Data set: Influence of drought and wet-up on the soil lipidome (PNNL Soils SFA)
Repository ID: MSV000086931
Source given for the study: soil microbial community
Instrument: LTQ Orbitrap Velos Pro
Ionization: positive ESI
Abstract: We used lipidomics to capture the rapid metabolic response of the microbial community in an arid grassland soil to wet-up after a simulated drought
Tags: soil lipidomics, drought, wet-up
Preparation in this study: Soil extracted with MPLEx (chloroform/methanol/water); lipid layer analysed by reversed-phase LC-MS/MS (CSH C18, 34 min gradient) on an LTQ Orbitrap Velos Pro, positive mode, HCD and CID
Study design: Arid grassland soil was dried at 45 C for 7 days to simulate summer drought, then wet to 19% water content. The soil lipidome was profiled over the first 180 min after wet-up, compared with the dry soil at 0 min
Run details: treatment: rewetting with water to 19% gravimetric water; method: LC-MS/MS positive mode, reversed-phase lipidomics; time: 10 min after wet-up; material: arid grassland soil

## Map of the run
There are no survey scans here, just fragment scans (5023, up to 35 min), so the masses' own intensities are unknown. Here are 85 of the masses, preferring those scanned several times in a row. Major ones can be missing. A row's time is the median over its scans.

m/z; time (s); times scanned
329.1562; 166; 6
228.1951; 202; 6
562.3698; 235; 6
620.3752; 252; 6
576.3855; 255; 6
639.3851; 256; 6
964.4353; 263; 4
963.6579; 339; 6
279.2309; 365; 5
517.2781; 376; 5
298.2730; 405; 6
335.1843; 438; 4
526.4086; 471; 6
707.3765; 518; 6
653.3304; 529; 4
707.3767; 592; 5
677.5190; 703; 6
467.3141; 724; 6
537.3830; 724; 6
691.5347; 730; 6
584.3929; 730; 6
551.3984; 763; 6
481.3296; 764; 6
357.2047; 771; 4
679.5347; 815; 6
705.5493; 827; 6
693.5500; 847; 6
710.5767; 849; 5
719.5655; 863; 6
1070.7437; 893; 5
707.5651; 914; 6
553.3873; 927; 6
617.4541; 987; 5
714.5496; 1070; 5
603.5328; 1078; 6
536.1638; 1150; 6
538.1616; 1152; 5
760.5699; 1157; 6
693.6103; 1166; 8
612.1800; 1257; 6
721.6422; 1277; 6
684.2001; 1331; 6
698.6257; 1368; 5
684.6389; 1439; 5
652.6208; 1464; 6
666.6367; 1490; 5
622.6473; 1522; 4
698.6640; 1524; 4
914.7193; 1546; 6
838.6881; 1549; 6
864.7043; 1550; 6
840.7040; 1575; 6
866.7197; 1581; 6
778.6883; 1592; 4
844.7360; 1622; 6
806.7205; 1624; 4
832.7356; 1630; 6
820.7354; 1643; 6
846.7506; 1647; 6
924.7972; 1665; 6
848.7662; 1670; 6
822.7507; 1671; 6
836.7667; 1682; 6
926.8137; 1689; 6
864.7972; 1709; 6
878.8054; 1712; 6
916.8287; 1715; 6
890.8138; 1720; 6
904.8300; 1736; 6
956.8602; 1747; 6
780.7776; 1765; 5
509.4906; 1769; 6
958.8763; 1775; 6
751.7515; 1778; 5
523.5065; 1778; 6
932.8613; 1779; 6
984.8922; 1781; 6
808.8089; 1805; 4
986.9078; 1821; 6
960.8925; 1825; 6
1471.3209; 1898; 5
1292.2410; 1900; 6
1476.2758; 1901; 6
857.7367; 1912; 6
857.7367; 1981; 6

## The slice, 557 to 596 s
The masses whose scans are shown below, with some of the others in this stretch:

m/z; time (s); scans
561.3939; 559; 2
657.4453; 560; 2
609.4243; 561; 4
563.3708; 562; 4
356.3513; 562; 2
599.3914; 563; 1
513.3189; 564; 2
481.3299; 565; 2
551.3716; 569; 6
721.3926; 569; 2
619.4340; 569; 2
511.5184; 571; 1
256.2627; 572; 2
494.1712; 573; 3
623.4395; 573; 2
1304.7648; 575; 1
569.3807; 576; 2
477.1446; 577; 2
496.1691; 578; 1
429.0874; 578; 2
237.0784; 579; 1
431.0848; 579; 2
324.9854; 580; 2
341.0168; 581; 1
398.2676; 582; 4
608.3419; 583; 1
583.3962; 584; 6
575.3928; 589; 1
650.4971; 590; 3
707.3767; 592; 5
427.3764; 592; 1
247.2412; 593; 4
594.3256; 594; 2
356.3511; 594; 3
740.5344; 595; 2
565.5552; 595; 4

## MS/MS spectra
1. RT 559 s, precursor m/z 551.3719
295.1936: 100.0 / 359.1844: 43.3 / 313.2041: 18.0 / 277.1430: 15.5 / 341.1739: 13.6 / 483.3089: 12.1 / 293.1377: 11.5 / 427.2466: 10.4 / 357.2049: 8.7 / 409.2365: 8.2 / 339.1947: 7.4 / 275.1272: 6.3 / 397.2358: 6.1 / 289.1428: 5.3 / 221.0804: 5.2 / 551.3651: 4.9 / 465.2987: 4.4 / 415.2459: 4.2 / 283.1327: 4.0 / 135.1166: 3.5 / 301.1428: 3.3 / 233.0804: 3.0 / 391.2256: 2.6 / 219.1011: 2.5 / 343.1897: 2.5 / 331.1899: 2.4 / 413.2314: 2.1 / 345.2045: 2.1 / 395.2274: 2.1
Tentative composition C35H51O5+.

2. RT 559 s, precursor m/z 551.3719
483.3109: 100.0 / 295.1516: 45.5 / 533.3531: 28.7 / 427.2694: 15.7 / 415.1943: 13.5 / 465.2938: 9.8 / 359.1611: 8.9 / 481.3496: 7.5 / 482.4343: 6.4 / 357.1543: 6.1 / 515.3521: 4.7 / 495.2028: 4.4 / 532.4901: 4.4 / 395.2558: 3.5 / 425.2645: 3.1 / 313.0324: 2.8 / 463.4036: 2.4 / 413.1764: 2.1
Tentative composition C35H51O5+. This scan alone may not settle the call.

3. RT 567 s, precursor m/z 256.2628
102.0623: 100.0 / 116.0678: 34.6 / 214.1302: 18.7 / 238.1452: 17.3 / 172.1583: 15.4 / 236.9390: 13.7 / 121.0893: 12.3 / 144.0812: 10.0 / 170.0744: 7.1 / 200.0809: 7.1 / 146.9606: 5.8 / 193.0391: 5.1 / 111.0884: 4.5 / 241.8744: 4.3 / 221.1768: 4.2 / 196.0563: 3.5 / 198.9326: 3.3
Tentative composition C16H34NO+. This scan alone may not settle the call. Some main peaks are unassigned, so the spectrum may be mixed.

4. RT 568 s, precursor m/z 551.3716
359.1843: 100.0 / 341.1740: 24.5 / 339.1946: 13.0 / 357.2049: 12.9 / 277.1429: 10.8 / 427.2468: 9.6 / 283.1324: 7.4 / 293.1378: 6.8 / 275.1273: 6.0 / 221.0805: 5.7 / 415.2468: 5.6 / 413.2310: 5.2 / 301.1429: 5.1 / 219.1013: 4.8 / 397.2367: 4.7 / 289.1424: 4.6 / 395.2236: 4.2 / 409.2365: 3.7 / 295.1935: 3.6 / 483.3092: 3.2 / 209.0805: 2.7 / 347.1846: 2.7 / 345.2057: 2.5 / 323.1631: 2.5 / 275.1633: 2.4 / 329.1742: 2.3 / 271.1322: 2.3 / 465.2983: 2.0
Likely formula C35H50O5 ([M+H]+, ion C35H51O5+). (p = 0.75).
Annotated peaks: 427.2468 C26H35O5+ | 415.2468 C25H35O5+ | 413.2310 C25H33O5+ | 397.2367 C25H33O4+ | 359.1843 C21H27O5+ | 357.2049 C22H29O4+ | 341.1740 C21H25O4+ | 339.1946 C22H27O3+ | 301.1429 C18H21O4+ | 293.1378 C16H21O5+ | 289.1424 C17H21O4+ | 283.1324 C18H19O3+ | 277.1429 C16H21O4+ | 275.1273 C16H19O4+ | 221.0805 C12H13O4+ | 219.1013 C13H15O3+

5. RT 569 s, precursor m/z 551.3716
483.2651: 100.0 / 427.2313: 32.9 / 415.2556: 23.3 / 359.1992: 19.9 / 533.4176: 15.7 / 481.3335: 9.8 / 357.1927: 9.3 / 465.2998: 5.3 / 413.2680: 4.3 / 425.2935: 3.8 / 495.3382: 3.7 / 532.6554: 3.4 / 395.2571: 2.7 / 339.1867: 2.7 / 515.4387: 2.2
Tentative composition C35H51O5+. This scan alone may not settle the call. Some main peaks are unassigned, so the spectrum may be mixed.

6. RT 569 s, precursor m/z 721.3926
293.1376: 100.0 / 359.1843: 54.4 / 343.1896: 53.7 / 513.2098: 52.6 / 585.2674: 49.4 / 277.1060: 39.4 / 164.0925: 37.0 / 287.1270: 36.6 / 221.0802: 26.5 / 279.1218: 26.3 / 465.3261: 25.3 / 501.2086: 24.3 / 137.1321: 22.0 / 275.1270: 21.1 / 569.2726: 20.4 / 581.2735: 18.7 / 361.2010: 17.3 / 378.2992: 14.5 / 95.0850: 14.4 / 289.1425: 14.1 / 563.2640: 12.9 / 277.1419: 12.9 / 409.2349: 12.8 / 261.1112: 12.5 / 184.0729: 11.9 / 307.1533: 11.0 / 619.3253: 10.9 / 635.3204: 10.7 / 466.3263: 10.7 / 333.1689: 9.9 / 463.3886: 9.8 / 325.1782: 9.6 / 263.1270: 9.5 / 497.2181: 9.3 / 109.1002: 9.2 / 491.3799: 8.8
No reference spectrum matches. No formula scored well. Small ions: 164.0925 C7H10N5+, 137.1321 C10H17+, 109.1002 C8H13+, 95.0850 C7H11+.

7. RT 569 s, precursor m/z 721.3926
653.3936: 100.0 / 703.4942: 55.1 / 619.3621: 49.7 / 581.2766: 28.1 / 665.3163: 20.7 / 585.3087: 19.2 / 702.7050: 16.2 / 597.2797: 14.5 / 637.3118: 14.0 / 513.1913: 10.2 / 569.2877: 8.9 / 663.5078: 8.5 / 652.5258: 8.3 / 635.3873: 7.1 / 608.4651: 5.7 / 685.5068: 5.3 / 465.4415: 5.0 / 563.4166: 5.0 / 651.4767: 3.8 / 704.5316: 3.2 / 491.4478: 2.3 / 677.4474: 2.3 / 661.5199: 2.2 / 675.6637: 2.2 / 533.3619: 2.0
Tentative composition C43H53N4O6+. (p = 0.53).
Annotated peaks: 653.3936 C41H53N2O5+ (C2N2O lost) | 637.3118 C38H43N3O6+• | 619.3621 C39H47N4O3+ | 597.2797 C35H39N3O6+• | 585.3087 C39H41N2O3+ | 581.2766 C34H37N4O5+ | 569.2877 C36H41O6+

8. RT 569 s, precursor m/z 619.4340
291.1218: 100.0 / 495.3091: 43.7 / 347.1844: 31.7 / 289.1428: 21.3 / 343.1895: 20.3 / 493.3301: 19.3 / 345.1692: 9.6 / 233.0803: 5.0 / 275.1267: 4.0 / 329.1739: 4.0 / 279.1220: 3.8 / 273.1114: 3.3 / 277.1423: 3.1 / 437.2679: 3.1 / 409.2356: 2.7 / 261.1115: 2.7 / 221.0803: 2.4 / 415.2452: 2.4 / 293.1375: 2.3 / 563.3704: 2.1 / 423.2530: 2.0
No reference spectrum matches. Candidate ion formulas, none certain: C40H59O5+, score 0.64. If right, neutral C40H58O5, [M+H]+. Assuming C40H59O5+: assigned product ions: 495.3091 C31H43O5+, 493.3301 C32H45O4+, 347.1844 C20H27O5+, 345.1692 C20H25O5+, 343.1895 C21H27O4+, 291.1218 C16H19O5+, 289.1428 C17H21O4+, 233.0803 C13H13O4+.

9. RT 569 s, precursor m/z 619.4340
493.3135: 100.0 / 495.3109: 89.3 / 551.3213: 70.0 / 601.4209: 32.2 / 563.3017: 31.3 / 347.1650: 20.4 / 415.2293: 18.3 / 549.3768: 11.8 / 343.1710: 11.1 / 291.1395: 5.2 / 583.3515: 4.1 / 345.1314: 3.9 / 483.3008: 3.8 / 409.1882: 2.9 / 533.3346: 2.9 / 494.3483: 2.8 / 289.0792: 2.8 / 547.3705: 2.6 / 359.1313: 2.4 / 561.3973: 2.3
Tentative composition C40H59O5+. Some main peaks are unassigned, so the spectrum may be mixed.

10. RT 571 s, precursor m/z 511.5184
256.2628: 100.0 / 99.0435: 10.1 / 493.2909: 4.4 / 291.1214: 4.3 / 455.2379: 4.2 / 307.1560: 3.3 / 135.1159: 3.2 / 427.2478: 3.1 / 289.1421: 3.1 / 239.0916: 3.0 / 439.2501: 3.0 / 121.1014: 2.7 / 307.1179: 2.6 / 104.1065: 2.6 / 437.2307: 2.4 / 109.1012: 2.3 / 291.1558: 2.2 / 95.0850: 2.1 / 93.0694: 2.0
Tentative composition C32H67N2O2+. (p = 0.64).
Annotated peaks: 256.2628 C16H34NO+ | 99.0435 C5H7O2+

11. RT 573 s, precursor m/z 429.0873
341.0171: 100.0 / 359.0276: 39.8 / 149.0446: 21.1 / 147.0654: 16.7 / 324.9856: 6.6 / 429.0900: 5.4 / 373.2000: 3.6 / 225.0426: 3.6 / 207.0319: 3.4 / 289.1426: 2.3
Likely siloxane background ion. (p = 0.95)

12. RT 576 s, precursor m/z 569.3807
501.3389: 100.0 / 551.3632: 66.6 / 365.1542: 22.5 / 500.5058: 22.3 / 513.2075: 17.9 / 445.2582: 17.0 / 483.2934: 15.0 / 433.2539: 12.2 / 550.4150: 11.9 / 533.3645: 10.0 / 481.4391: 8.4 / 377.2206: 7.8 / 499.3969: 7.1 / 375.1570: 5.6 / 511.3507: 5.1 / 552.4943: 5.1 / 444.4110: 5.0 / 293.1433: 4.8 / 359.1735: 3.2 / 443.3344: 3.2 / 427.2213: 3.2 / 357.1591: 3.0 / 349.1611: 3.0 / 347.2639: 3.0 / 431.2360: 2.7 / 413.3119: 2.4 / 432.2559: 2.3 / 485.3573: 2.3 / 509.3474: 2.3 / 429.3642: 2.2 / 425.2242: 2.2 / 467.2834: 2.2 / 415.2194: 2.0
The ion is C35H53O6+. This scan alone may not settle the call.

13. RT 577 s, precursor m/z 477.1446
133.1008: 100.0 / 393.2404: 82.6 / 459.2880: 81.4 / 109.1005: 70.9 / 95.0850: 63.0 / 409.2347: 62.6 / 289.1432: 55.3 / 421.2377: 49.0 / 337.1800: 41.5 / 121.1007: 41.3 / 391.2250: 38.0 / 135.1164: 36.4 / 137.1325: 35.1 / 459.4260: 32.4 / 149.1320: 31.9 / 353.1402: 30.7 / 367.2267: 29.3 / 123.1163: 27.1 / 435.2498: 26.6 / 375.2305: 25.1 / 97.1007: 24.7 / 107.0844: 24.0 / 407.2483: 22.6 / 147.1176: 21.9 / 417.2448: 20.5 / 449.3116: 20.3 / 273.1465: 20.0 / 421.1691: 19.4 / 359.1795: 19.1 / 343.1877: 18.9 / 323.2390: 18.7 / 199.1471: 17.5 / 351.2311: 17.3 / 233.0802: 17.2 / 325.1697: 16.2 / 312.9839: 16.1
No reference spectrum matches. No formula scored well. Small ions: 149.1320 C11H17+, 137.1325 C10H17+, 135.1164 C10H15+, 133.1008 C10H13+, 123.1163 C9H15+, 121.1007 C9H13+, 109.1005 C8H13+, 107.0844 C8H11+, 97.1007 C7H13+, 95.0850 C7H11+.

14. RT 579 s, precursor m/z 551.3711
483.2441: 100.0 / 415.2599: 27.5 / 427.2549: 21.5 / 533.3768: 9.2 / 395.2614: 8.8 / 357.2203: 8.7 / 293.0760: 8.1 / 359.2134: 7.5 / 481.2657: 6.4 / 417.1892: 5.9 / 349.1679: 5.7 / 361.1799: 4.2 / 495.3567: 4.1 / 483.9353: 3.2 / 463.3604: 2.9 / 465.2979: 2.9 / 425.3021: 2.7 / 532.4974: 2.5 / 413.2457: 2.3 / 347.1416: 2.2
Tentative composition C35H51O5+. This scan alone may not settle the call. Some main peaks are unassigned, so the spectrum may be mixed.

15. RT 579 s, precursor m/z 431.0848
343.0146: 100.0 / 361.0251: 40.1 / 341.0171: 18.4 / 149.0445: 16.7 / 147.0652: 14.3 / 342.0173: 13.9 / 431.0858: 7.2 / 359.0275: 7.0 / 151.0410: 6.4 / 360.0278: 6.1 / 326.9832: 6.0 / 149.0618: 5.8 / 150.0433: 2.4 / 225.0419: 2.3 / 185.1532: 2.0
Likely metal adduct ion. (p = 0.54)

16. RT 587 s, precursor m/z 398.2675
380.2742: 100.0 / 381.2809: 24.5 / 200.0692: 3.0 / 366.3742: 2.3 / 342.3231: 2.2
The ion is C25H36NO3+. This scan alone may not settle the call. Some main peaks are unassigned, so the spectrum may be mixed.

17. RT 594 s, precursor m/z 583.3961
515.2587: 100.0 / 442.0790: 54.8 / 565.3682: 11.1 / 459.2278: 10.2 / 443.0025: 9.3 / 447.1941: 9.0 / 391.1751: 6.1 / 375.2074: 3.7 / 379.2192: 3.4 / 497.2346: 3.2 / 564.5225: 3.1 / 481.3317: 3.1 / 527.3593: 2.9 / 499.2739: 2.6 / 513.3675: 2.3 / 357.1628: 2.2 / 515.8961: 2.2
Tentative composition C36H55O6+. This scan alone may not settle the call. Some main peaks are unassigned, so the spectrum may be mixed.

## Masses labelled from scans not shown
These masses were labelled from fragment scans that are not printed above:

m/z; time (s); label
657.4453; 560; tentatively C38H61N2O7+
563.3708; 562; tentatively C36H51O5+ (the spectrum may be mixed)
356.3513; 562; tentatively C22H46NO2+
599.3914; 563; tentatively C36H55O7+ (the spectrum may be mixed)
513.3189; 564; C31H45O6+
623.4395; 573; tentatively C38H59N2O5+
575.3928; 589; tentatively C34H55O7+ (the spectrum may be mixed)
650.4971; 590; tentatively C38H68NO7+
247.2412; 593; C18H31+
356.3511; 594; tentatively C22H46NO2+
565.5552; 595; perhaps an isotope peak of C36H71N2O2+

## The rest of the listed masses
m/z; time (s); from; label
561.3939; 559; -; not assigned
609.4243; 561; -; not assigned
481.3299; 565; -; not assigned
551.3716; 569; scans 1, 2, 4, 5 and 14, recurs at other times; probably C35H50O5 [M+H]+ (perhaps background, or a peak's tail)
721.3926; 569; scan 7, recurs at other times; tentatively C43H53N4O6+ (perhaps background, or a peak's tail)
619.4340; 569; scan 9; tentatively C40H59O5+ (the spectrum may be mixed)
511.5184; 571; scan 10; tentatively C32H67N2O2+
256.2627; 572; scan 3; tentatively C16H34NO+ (the spectrum may be mixed)
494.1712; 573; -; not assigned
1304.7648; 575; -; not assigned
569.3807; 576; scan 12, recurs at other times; probably C35H53O6+ (perhaps background, or a peak's tail)
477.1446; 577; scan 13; not assigned
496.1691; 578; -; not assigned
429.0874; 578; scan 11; probably a siloxane background ion
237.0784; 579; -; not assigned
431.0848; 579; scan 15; probably a metal adduct ion
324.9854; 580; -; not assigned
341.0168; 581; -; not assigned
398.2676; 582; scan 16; probably C25H36NO3+ (the spectrum may be mixed)
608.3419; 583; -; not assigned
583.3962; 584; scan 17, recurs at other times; tentatively C36H55O6+ (the spectrum may be mixed) (perhaps background, or a peak's tail)
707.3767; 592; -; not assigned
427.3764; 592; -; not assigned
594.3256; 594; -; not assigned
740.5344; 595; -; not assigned